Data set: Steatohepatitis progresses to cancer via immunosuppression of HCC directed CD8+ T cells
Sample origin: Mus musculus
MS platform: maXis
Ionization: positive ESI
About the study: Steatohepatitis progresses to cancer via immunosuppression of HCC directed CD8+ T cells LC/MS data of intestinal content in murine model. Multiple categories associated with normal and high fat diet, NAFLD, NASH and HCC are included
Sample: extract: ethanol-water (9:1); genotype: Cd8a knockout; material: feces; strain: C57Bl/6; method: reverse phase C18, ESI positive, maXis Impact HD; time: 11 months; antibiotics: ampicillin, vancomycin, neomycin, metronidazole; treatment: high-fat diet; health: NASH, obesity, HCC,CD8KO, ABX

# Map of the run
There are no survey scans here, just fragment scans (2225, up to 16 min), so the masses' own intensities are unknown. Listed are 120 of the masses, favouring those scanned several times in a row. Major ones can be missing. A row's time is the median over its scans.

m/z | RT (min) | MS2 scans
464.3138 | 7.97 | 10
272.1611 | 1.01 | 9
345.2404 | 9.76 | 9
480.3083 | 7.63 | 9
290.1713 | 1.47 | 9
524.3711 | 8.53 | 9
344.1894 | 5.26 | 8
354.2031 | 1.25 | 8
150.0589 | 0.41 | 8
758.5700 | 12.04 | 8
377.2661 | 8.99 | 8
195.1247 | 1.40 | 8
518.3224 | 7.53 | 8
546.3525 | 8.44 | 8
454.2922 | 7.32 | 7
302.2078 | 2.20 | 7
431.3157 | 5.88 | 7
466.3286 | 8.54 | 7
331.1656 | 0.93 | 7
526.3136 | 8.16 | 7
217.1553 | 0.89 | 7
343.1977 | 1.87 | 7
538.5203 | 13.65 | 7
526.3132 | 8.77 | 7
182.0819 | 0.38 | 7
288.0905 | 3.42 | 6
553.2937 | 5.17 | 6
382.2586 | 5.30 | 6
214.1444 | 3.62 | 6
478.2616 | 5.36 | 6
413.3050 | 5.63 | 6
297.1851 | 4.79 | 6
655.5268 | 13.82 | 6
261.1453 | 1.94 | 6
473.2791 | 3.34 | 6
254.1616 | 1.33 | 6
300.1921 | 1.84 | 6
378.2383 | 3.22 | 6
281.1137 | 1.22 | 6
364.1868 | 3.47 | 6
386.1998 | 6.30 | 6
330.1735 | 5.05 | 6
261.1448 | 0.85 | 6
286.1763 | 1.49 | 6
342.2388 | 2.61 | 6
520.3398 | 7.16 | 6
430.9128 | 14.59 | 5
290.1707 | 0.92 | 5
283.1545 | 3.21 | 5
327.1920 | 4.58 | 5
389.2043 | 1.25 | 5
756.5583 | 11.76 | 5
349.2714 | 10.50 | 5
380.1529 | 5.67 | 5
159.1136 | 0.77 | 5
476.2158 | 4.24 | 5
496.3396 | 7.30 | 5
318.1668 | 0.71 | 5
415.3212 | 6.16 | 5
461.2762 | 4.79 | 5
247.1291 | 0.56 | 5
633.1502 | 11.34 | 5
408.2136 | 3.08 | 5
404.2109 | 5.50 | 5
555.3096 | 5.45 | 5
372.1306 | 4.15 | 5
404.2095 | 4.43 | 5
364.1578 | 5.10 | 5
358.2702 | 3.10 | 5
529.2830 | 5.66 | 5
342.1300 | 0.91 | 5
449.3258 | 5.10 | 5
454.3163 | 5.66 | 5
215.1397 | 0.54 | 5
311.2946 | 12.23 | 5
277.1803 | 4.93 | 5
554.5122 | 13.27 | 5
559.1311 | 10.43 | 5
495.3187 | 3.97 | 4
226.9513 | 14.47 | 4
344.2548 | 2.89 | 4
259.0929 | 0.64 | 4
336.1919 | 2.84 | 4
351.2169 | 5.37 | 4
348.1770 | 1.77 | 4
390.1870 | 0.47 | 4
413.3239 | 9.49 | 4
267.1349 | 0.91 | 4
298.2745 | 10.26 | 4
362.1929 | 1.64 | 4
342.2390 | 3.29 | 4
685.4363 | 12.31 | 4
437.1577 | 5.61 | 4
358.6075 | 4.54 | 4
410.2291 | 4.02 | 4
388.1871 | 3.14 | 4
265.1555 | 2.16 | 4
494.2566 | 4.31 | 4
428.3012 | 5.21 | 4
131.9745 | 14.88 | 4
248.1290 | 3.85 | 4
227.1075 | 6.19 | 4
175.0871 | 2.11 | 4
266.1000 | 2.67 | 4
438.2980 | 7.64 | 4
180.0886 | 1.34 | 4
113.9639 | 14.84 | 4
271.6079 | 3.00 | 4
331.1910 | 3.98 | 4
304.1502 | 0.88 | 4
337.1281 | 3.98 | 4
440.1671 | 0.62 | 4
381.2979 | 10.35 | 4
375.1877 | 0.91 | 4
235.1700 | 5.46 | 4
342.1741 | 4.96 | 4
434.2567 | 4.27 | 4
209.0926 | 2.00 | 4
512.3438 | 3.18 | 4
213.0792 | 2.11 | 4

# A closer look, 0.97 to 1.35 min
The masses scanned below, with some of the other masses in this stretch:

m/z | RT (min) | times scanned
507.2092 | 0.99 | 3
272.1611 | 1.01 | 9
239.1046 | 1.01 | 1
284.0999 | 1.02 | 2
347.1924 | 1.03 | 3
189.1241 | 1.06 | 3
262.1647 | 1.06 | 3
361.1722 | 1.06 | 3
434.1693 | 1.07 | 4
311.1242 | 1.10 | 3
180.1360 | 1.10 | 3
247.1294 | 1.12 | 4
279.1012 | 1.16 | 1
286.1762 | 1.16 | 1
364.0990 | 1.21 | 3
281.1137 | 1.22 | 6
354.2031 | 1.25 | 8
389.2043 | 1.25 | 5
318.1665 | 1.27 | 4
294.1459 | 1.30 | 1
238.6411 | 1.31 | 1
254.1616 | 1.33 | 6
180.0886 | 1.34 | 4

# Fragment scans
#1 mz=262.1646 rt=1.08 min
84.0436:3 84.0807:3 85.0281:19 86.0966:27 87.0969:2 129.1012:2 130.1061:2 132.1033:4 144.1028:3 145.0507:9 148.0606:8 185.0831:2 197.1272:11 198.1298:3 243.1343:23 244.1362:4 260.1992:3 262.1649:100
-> Level 3: CAR 5:0;O | C12H23NO5 | [M+H]+.
Peak formulas, by exact mass: m/z 262.1649 precursor | m/z 148.0606 C5H10NO4+ | m/z 145.0507 C6H9O4+ | m/z 144.1028 C7H14NO2+ | m/z 132.1033 C6H14NO2+ | m/z 86.0966 C5H12N+ | m/z 85.0281 C4H5O2+ | m/z 84.0807 C5H10N+ | m/z 84.0436 C4H6NO+

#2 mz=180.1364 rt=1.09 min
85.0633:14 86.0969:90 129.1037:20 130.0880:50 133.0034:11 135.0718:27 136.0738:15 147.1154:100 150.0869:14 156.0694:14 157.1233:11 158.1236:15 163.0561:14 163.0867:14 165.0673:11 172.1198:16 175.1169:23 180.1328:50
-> Fragments with one fitting formula: 86.0969 C5H12N+.

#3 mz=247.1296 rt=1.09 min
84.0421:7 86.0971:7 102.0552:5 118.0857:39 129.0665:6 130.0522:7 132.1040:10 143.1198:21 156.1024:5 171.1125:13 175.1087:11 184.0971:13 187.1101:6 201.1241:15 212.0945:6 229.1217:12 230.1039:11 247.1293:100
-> C10H19N2O5+; most likely C10H18N2O5 as [M+H]+. No structure assigned. Class: Carboxylic acids and derivatives.
Peak formulas, by exact mass: m/z 247.1293 precursor | m/z 230.1039 C10H16NO5+ loss of NH3 | m/z 201.1241 C9H17N2O3+ loss of CH2O2 | m/z 184.0971 C9H14NO3+ loss of CH5NO2 | m/z 175.1087 C7H15N2O3+ loss of C3H4O2 | m/z 171.1125 C8H15N2O2+ loss of C2H4O3 | m/z 156.1024 C8H14NO2+ loss of C2H5NO3 | m/z 129.0665 C5H9N2O2+ | m/z 118.0857 C5H12NO2+ | m/z 102.0552 C4H8NO2+ | m/z 86.0971 C5H12N+
Ranked candidates for C10H18N2O5 [M+H]+: 0.37 gamma-glutamylvaline, CC(C)C(NC(=O)CCC(N)C(=O)O)C(=O)O | 0.18 2-amino-5-[[(1S)-1-carboxybutyl]amino]-5-oxopentanoic acid, CCCC(NC(=O)CCC(N)C(=O)O)C(=O)O | 0.45 something else

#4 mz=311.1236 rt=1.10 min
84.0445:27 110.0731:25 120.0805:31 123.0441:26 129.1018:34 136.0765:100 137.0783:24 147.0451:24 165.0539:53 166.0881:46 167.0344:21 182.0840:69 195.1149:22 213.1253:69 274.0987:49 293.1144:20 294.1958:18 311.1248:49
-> Likely Glutamyltyrosine, NC(CCC(=O)NC(Cc1ccc(O)cc1)C(=O)O)C(=O)O or a close isomer (C14H18N2O6, [M+H]+). Class: Carboxylic acids and derivatives.
Peak formulas, by exact mass: m/z 311.1248 precursor | m/z 293.1144 C14H17N2O5+ loss of H2O | m/z 213.1253 C10H17N2O3+ loss of C4H2O3 | m/z 195.1149 C10H15N2O2+ | m/z 167.0344 C8H7O4+ | m/z 165.0539 C9H9O3+ | m/z 147.0451 C9H7O2+ | m/z 136.0765 C8H10NO+ | m/z 129.1018 C6H13N2O+ | m/z 123.0441 C7H7O2+ | m/z 120.0805 C8H10N+ | m/z 84.0445 C4H6NO+
Ranked candidates for C14H18N2O6 [M+H]+: 0.41 Glutamyltyrosine, NC(CCC(=O)NC(Cc1ccc(O)cc1)C(=O)O)C(=O)O | 0.17 alpha-Glutamyl-Tyrosine, NC(CCC(=O)O)C(=O)NC(Cc1ccc(O)cc1)C(=O)O | 0.06 tyrosylglutamic acid, NC(Cc1ccc(O)cc1)C(=O)NC(CCC(=O)O)C(=O)O | 0.36 something else

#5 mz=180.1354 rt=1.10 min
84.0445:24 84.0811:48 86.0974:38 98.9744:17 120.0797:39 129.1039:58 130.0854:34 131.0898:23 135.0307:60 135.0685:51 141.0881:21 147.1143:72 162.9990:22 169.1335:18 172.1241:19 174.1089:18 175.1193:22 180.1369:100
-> Fragments with one fitting formula: 86.0974 C5H12N+, 84.0811 C5H10N+.

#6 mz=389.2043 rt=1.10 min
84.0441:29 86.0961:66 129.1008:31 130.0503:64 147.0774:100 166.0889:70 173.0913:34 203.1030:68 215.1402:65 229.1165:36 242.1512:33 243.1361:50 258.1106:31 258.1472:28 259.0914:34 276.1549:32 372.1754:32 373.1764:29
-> Tentative composition C16H29N4O7+. A better scan would help confirm this.
Peak formulas, by exact mass: m/z 372.1754 C16H26N3O7+ loss of NH3 | m/z 276.1549 C11H22N3O5+ | m/z 259.0914 C10H15N2O6+ | m/z 242.1512 C11H20N3O3+ | m/z 215.1402 C10H19N2O3+ | m/z 203.1030 C8H15N2O4+ | m/z 173.0913 C7H13N2O3+ | m/z 147.0774 C5H11N2O3+ | m/z 130.0503 C5H8NO3+ | m/z 129.1008 C6H13N2O+ | m/z 86.0961 C5H12N+ | m/z 84.0441 C4H6NO+
Ranked candidates for C16H28N4O7 [M+H]+: 0.08 Leu-Glu-Gln, CC(C)CC(N)C(=O)NC(CCC(=O)O)C(=O)NC(CCC(N)=O)C(=O)O | 0.08 Ile-Glu-Gln, CCC(C)C(N)C(=O)NC(CCC(=O)O)C(=O)NC(CCC(N)=O)C(=O)O | 0.84 something else

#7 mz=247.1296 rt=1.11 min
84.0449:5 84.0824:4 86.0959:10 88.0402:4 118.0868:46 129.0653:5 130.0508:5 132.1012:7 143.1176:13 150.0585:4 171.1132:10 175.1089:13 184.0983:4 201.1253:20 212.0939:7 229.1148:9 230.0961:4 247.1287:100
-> C10H19N2O5+; most likely C10H18N2O5 as [M+H]+. No structure assigned. Class: Carboxylic acids and derivatives.
Peak formulas, by exact mass: m/z 247.1287 precursor | m/z 212.0939 C10H14NO4+ loss of H2O + NH3 | m/z 201.1253 C9H17N2O3+ loss of CH2O2 | m/z 184.0983 C9H14NO3+ loss of CH5NO2 | m/z 175.1089 C7H15N2O3+ loss of C3H4O2 | m/z 171.1132 C8H15N2O2+ loss of C2H4O3 | m/z 143.1176 C7H15N2O+ | m/z 132.1012 C6H14NO2+ | m/z 130.0508 C5H8NO3+ | m/z 129.0653 C5H9N2O2+ | m/z 118.0868 C5H12NO2+ | m/z 88.0402 C3H6NO2+ | m/z 86.0959 C5H12N+ | m/z 84.0824 C5H10N+ | m/z 84.0449 C4H6NO+
Ranked candidates for C10H18N2O5 [M+H]+: 0.38 gamma-glutamylvaline, CC(C)C(NC(=O)CCC(N)C(=O)O)C(=O)O | 0.16 2-amino-5-[[(1S)-1-carboxybutyl]amino]-5-oxopentanoic acid, CCCC(NC(=O)CCC(N)C(=O)O)C(=O)O | 0.46 something else

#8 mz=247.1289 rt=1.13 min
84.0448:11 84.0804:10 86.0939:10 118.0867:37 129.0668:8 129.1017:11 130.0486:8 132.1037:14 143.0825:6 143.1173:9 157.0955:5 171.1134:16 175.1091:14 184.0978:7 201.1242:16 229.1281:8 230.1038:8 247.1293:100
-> C10H19N2O5+; most likely C10H18N2O5 as [M+H]+. No structure assigned. Class: Carboxylic acids and derivatives.
Peak formulas, by exact mass: m/z 247.1293 precursor | m/z 230.1038 C10H16NO5+ loss of NH3 | m/z 201.1242 C9H17N2O3+ loss of CH2O2 | m/z 184.0978 C9H14NO3+ loss of CH5NO2 | m/z 175.1091 C7H15N2O3+ loss of C3H4O2 | m/z 171.1134 C8H15N2O2+ loss of C2H4O3 | m/z 157.0955 C7H13N2O2+ loss of C3H6O3 | m/z 143.1173 C7H15N2O+ | m/z 143.0825 C6H11N2O2+ | m/z 130.0486 C5H8NO3+ | m/z 129.1017 C6H13N2O+ | m/z 129.0668 C5H9N2O2+ | m/z 118.0867 C5H12NO2+ | m/z 84.0804 C5H10N+ | m/z 84.0448 C4H6NO+
Ranked candidates for C10H18N2O5 [M+H]+: 0.17 gamma-glutamylvaline, CC(C)C(NC(=O)CCC(N)C(=O)O)C(=O)O | 0.07 2-amino-5-[[(1S)-1-carboxybutyl]amino]-5-oxopentanoic acid, CCCC(NC(=O)CCC(N)C(=O)O)C(=O)O | 0.76 something else

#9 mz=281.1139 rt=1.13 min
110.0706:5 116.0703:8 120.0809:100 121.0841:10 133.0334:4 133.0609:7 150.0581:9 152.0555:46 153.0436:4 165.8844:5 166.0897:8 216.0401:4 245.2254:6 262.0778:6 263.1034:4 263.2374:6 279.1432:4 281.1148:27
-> Tentative composition C13H17N2O5+. Class: Carboxylic acids and derivatives.
Peak formulas, by exact mass: m/z 281.1148 precursor | m/z 152.0555 C4H10NO5+ | m/z 133.0609 C4H9N2O3+ | m/z 120.0809 C8H10N+ | m/z 116.0703 C5H10NO2+
Ranked candidates for C13H16N2O5 [M+H]+: 0.30 H-phe-asp-oh, NC(Cc1ccccc1)C(=O)NC(CC(=O)O)C(=O)O | 0.05 Asp-Phe, NC(CC(=O)O)C(=O)NC(Cc1ccccc1)C(=O)O | 0.65 something else

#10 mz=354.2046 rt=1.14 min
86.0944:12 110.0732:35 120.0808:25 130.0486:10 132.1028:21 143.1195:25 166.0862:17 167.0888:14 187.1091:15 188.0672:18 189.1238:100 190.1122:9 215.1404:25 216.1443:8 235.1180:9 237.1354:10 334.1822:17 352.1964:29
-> Fragments with one fitting formula: 143.1195 C7H15N2O+.

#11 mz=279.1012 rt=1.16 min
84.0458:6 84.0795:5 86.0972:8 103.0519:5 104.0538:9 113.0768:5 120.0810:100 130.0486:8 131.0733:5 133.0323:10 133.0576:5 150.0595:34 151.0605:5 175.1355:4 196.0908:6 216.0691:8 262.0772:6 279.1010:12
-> Tentatively gamma-Glutamylmethionine, CSCCC(NC(=O)CCC(N)C(=O)O)C(=O)O or a related isomer (C10H18N2O5S, [M+H]+).
Peak formulas, by exact mass: m/z 279.1010 precursor | m/z 216.0691 C9H14NO3S+ loss of CH5NO2 | m/z 150.0595 C5H12NO2S+ | m/z 133.0323 C5H9O2S+ | m/z 130.0486 C5H8NO3+ | m/z 120.0810 C8H10N+ | m/z 104.0538 C4H10NS+ | m/z 103.0519 C3H7N2O2+ | m/z 86.0972 C5H12N+ | m/z 84.0795 C5H10N+ | m/z 84.0458 C4H6NO+
Ranked candidates for C10H18N2O5S [M+H]+: 0.43 gamma-Glutamylmethionine, CSCCC(NC(=O)CCC(N)C(=O)O)C(=O)O | 0.57 something else

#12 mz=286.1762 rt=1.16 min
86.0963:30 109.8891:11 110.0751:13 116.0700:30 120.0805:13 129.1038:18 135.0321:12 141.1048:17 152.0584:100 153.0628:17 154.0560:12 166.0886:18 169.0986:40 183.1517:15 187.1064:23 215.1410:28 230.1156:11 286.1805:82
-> Losses from the precursor: C4H8 to 230.1156. Fragments with one fitting formula: 129.1038 C6H13N2O+, 116.0700 C5H10NO2+, 86.0963 C5H12N+.

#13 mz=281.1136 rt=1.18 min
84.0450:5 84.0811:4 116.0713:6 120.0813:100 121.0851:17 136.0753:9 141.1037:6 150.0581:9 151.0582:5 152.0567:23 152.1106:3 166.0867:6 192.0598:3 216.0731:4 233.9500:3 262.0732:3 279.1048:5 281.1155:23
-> Tentative composition C13H17N2O5+. Class: Carboxylic acids and derivatives.
Peak formulas, by exact mass: m/z 281.1155 precursor | m/z 166.0867 C9H12NO2+ | m/z 152.0567 C4H10NO5+ | m/z 141.1037 C7H13N2O+ | m/z 136.0753 C8H10NO+ | m/z 120.0813 C8H10N+ | m/z 116.0713 C5H10NO2+ | m/z 84.0450 C4H6NO+
Ranked candidates for C13H16N2O5 [M+H]+: 0.46 H-phe-asp-oh, NC(Cc1ccccc1)C(=O)NC(CC(=O)O)C(=O)O | 0.54 something else

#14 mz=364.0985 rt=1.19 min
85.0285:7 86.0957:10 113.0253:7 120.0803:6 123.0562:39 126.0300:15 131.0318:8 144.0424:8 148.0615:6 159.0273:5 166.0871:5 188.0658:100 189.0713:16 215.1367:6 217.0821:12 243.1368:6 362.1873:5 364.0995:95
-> C12H18N3O10+; most likely C12H17N3O10 as [M+H]+. No structure assigned. Class: Organooxygen compounds.
Peak formulas, by exact mass: m/z 364.0995 precursor | m/z 217.0821 C8H13N2O5+ | m/z 188.0658 C6H10N3O4+ | m/z 166.0871 C9H12NO2+ | m/z 148.0615 C5H10NO4+ | m/z 126.0300 C4H4N3O2+ | m/z 123.0562 C6H7N2O+ | m/z 120.0803 C8H10N+ | m/z 86.0957 C5H12N+ | m/z 85.0285 C4H5O2+
Ranked candidates for C12H17N3O10 [M+H]+: 0.48 O=C(O)C1OC(OCCn2c([N+](=O)[O-])cnc2CO)C(O)C(O)C1O | 0.08 O=C(O)C1OC(OCc2ncc([N+](=O)[O-])n2CCO)C(O)C(O)C1O (in silico) | 0.44 something else

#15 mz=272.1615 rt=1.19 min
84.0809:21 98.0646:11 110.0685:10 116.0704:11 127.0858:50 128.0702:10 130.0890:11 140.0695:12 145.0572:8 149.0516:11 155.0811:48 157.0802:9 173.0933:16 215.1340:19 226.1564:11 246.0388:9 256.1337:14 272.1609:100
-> Tentative composition C12H22N3O4+. A better scan would help confirm this.
Peak formulas, by exact mass: m/z 272.1609 precursor | m/z 226.1564 C11H20N3O2+ loss of CH2O2 | m/z 173.0933 C7H13N2O3+ loss of C5H9NO | m/z 155.0811 C7H11N2O2+ | m/z 140.0695 C7H10NO2+ | m/z 128.0702 C6H10NO2+ | m/z 127.0858 C6H11N2O+ | m/z 116.0704 C5H10NO2+ | m/z 84.0809 C5H10N+

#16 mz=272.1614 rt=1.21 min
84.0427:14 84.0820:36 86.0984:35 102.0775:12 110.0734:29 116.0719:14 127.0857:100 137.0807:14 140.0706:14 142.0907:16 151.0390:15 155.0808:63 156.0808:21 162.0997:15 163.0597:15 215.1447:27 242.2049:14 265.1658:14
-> Formula candidates: C12H22N3O4+, score 0.17. Fragments with one fitting formula: 116.0719 C5H10NO2+, 84.0820 C5H10N+.

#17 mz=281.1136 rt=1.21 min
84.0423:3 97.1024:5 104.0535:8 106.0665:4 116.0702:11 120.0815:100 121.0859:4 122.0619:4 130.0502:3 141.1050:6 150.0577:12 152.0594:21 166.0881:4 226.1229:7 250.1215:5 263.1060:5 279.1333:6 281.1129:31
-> Tentative composition C13H17N2O5+. Class: Carboxylic acids and derivatives.
Peak formulas, by exact mass: m/z 281.1129 precursor | m/z 120.0815 C8H10N+ | m/z 116.0702 C5H10NO2+ | m/z 106.0665 C7H8N+ | m/z 97.1024 C7H13+
Ranked candidates for C13H16N2O5 [M+H]+: 0.38 H-phe-asp-oh, NC(Cc1ccccc1)C(=O)NC(CC(=O)O)C(=O)O | 0.08 Asp-Phe, NC(CC(=O)O)C(=O)NC(Cc1ccccc1)C(=O)O | 0.54 something else

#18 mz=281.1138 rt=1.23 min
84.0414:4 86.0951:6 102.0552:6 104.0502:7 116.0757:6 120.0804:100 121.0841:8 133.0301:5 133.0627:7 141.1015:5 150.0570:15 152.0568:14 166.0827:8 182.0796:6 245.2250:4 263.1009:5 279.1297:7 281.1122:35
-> Tentative composition C13H17N2O5+. Class: Carboxylic acids and derivatives.
Peak formulas, by exact mass: m/z 281.1122 precursor | m/z 263.1009 C13H15N2O4+ loss of H2O | m/z 182.0796 C9H12NO3+ loss of C4H5NO2 | m/z 152.0568 C4H10NO5+ | m/z 141.1015 C7H13N2O+ | m/z 133.0301 C8H5O2+ | m/z 120.0804 C8H10N+ | m/z 104.0502 C7H6N+ | m/z 102.0552 C4H8NO2+ | m/z 86.0951 C5H12N+
Ranked candidates for C13H16N2O5 [M+H]+: 0.37 H-phe-asp-oh, NC(Cc1ccccc1)C(=O)NC(CC(=O)O)C(=O)O | 0.09 Asp-Phe, NC(CC(=O)O)C(=O)NC(Cc1ccccc1)C(=O)O | 0.54 something else

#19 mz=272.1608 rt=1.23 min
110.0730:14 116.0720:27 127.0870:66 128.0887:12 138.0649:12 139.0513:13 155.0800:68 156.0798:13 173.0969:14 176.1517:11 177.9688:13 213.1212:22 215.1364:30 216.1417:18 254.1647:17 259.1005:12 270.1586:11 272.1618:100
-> C12H22N3O4+; most likely C12H21N3O4 as [M+H]+. No structure assigned. A better scan would help confirm this.
Peak formulas, by exact mass: m/z 272.1618 precursor | m/z 213.1212 C10H17N2O3+ loss of C2H5NO | m/z 156.0798 C11H10N+ | m/z 155.0800 C7H11N2O2+ | m/z 139.0513 C6H7N2O2+ | m/z 138.0649 C6H8N3O+ | m/z 127.0870 C6H11N2O+ | m/z 116.0720 C5H10NO2+

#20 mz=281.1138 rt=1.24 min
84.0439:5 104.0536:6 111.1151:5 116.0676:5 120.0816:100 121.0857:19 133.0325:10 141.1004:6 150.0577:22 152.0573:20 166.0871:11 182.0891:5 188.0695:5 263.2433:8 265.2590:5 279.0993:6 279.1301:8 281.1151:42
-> Tentative composition C13H17N2O5+. Class: Carboxylic acids and derivatives.
Peak formulas, by exact mass: m/z 281.1151 precursor | m/z 188.0695 C11H10NO2+ loss of C2H7NO3 | m/z 166.0871 C9H12NO2+ | m/z 120.0816 C8H10N+ | m/z 84.0439 C4H6NO+
Ranked candidates for C13H16N2O5 [M+H]+: 0.25 Asp-Phe, NC(CC(=O)O)C(=O)NC(Cc1ccccc1)C(=O)O | 0.06 H-phe-asp-oh, NC(Cc1ccccc1)C(=O)NC(CC(=O)O)C(=O)O | 0.69 something else

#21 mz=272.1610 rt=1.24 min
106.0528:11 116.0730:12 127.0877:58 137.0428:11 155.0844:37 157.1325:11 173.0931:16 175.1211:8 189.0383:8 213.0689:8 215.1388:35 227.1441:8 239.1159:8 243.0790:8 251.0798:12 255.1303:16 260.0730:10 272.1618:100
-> C12H22N3O4+; most likely C12H21N3O4 as [M+H]+. No structure assigned. A better scan would help confirm this.
Peak formulas, by exact mass: m/z 272.1618 precursor | m/z 215.1388 C10H19N2O3+ loss of C2H3NO | m/z 175.1211 C11H15N2+ | m/z 173.0931 C7H13N2O3+ loss of C5H9NO | m/z 157.1325 C8H17N2O+ | m/z 127.0877 C6H11N2O+

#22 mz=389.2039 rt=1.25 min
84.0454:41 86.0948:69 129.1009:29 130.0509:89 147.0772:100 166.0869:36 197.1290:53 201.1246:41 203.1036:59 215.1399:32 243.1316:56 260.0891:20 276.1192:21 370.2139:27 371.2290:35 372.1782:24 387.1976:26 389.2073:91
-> Tentative composition C16H29N4O7+. A better scan would help confirm this.
Peak formulas, by exact mass: m/z 389.2073 precursor | m/z 372.1782 C16H26N3O7+ loss of NH3 | m/z 276.1192 C10H18N3O6+ | m/z 215.1399 C10H19N2O3+ | m/z 203.1036 C8H15N2O4+ | m/z 201.1246 C9H17N2O3+ | m/z 197.1290 C10H17N2O2+ | m/z 166.0869 C9H12NO2+ | m/z 147.0772 C5H11N2O3+ | m/z 130.0509 C5H8NO3+ | m/z 129.1009 C6H13N2O+ | m/z 86.0948 C5H12N+ | m/z 84.0454 C4H6NO+
Ranked candidates for C16H28N4O7 [M+H]+: 0.10 Leu-Glu-Gln, CC(C)CC(N)C(=O)NC(CCC(=O)O)C(=O)NC(CCC(N)=O)C(=O)O | 0.10 Ile-Glu-Gln, CCC(C)C(N)C(=O)NC(CCC(=O)O)C(=O)NC(CCC(N)=O)C(=O)O | 0.80 something else

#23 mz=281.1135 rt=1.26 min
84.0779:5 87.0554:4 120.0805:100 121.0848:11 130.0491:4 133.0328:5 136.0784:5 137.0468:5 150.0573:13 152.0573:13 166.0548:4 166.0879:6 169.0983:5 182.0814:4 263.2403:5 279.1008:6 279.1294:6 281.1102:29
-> Tentative composition C13H17N2O5+. Class: Carboxylic acids and derivatives.
Peak formulas, by exact mass: m/z 281.1102 precursor | m/z 169.0983 C8H13N2O2+ | m/z 166.0879 C9H12NO2+ | m/z 120.0805 C8H10N+
Ranked candidates for C13H16N2O5 [M+H]+: 0.38 H-phe-asp-oh, NC(Cc1ccccc1)C(=O)NC(CC(=O)O)C(=O)O | 0.03 Asp-Phe, NC(CC(=O)O)C(=O)NC(Cc1ccccc1)C(=O)O | 0.59 something else

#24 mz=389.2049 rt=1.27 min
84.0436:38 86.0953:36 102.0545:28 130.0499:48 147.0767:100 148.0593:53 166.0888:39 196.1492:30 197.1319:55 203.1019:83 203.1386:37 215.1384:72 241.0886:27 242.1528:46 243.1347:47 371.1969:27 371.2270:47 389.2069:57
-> Tentative composition C16H29N4O7+. A better scan would help confirm this.
Peak formulas, by exact mass: m/z 389.2069 precursor | m/z 243.1347 C11H19N2O4+ | m/z 215.1384 C10H19N2O3+ | m/z 203.1386 C9H19N2O3+ | m/z 203.1019 C8H15N2O4+ | m/z 148.0593 C5H10NO4+ | m/z 147.0767 C5H11N2O3+ | m/z 130.0499 C5H8NO3+ | m/z 102.0545 C4H8NO2+ | m/z 86.0953 C5H12N+ | m/z 84.0436 C4H6NO+
Ranked candidates for C16H28N4O7 [M+H]+: 0.09 Leu-Glu-Gln, CC(C)CC(N)C(=O)NC(CCC(=O)O)C(=O)NC(CCC(N)=O)C(=O)O | 0.09 Ile-Glu-Gln, CCC(C)C(N)C(=O)NC(CCC(=O)O)C(=O)NC(CCC(N)=O)C(=O)O | 0.82 something else

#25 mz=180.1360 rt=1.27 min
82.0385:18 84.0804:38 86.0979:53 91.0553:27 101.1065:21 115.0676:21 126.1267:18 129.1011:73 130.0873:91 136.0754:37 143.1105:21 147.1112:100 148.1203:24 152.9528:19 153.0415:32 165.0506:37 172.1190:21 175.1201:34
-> Fragments with one fitting formula: 126.1267 C8H16N+, 86.0979 C5H12N+, 84.0804 C5H10N+.

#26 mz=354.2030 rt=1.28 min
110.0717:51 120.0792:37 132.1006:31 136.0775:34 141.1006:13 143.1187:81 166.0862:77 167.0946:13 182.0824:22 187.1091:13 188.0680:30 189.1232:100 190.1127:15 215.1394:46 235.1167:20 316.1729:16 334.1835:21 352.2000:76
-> Formula candidates: C17H28N3O5+, score 0.08.

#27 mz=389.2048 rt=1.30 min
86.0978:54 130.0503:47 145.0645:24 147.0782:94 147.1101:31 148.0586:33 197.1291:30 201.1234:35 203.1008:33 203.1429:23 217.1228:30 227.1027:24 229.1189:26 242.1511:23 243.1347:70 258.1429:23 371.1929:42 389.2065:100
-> Tentative composition C16H29N4O7+. A better scan would help confirm this.
Peak formulas, by exact mass: m/z 389.2065 precursor | m/z 371.1929 C16H27N4O6+ loss of H2O | m/z 258.1429 C11H20N3O4+ | m/z 243.1347 C11H19N2O4+ | m/z 242.1511 C11H20N3O3+ | m/z 229.1189 C10H17N2O4+ | m/z 227.1027 C10H15N2O4+ | m/z 217.1228 C14H17O2+ | m/z 203.1429 C14H19O+ | m/z 203.1008 C8H15N2O4+ | m/z 201.1234 C9H17N2O3+ | m/z 197.1291 C10H17N2O2+ | m/z 145.0645 C10H9O+ | m/z 130.0503 C5H8NO3+ | m/z 86.0978 C5H12N+
Ranked candidates for C16H28N4O7 [M+H]+: 0.09 Leu-Glu-Gln, CC(C)CC(N)C(=O)NC(CCC(=O)O)C(=O)NC(CCC(N)=O)C(=O)O | 0.09 Ile-Glu-Gln, CCC(C)C(N)C(=O)NC(CCC(=O)O)C(=O)NC(CCC(N)=O)C(=O)O | 0.82 something else

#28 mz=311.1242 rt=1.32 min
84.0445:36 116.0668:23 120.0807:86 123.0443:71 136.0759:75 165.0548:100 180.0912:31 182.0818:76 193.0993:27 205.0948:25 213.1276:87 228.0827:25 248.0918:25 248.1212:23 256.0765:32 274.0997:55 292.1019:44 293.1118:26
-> Likely Glutamyltyrosine, NC(CCC(=O)NC(Cc1ccc(O)cc1)C(=O)O)C(=O)O or a close isomer (C14H18N2O6, [M+H]+). Class: Carboxylic acids and derivatives.
Peak formulas, by exact mass: m/z 293.1118 C14H17N2O5+ loss of H2O | m/z 248.0918 C13H14NO4+ loss of CH5NO2 | m/z 182.0818 C9H12NO3+ | m/z 165.0548 C9H9O3+ | m/z 136.0759 C8H10NO+ | m/z 123.0443 C7H7O2+ | m/z 120.0807 C8H10N+ | m/z 84.0445 C4H6NO+
Ranked candidates for C14H18N2O6 [M+H]+: 0.30 Glutamyltyrosine, NC(CCC(=O)NC(Cc1ccc(O)cc1)C(=O)O)C(=O)O | 0.17 alpha-Glutamyl-Tyrosine, NC(CCC(=O)O)C(=O)NC(Cc1ccc(O)cc1)C(=O)O | 0.53 something else

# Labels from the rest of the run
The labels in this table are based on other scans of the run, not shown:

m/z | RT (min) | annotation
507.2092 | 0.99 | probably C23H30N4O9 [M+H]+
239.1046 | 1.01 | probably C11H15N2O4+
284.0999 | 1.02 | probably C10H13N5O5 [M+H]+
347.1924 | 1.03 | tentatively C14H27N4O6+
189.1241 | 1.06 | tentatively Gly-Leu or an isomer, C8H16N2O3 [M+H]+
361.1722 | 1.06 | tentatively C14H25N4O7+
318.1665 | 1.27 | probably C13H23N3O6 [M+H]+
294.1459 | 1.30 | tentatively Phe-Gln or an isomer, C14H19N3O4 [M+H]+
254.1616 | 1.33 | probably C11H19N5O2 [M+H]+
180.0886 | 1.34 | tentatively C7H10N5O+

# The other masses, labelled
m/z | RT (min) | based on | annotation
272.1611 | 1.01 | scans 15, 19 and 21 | probably C12H21N3O4 [M+H]+
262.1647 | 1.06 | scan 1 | CAR 5:0;O, C12H23NO5 [M+H]+
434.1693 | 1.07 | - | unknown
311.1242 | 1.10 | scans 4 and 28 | likely Glutamyltyrosine or an isomer, C14H18N2O6 [M+H]+
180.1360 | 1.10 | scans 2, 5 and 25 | unknown
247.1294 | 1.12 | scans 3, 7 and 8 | probably C10H18N2O5 [M+H]+
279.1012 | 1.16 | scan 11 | tentatively gamma-Glutamylmethionine or an isomer, C10H18N2O5S [M+H]+
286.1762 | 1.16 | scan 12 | unknown
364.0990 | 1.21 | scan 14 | probably C12H17N3O10 [M+H]+
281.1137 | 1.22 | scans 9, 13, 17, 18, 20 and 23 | tentatively C13H17N2O5+
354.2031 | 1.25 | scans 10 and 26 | unknown
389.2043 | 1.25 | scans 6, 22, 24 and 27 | tentatively C16H29N4O7+
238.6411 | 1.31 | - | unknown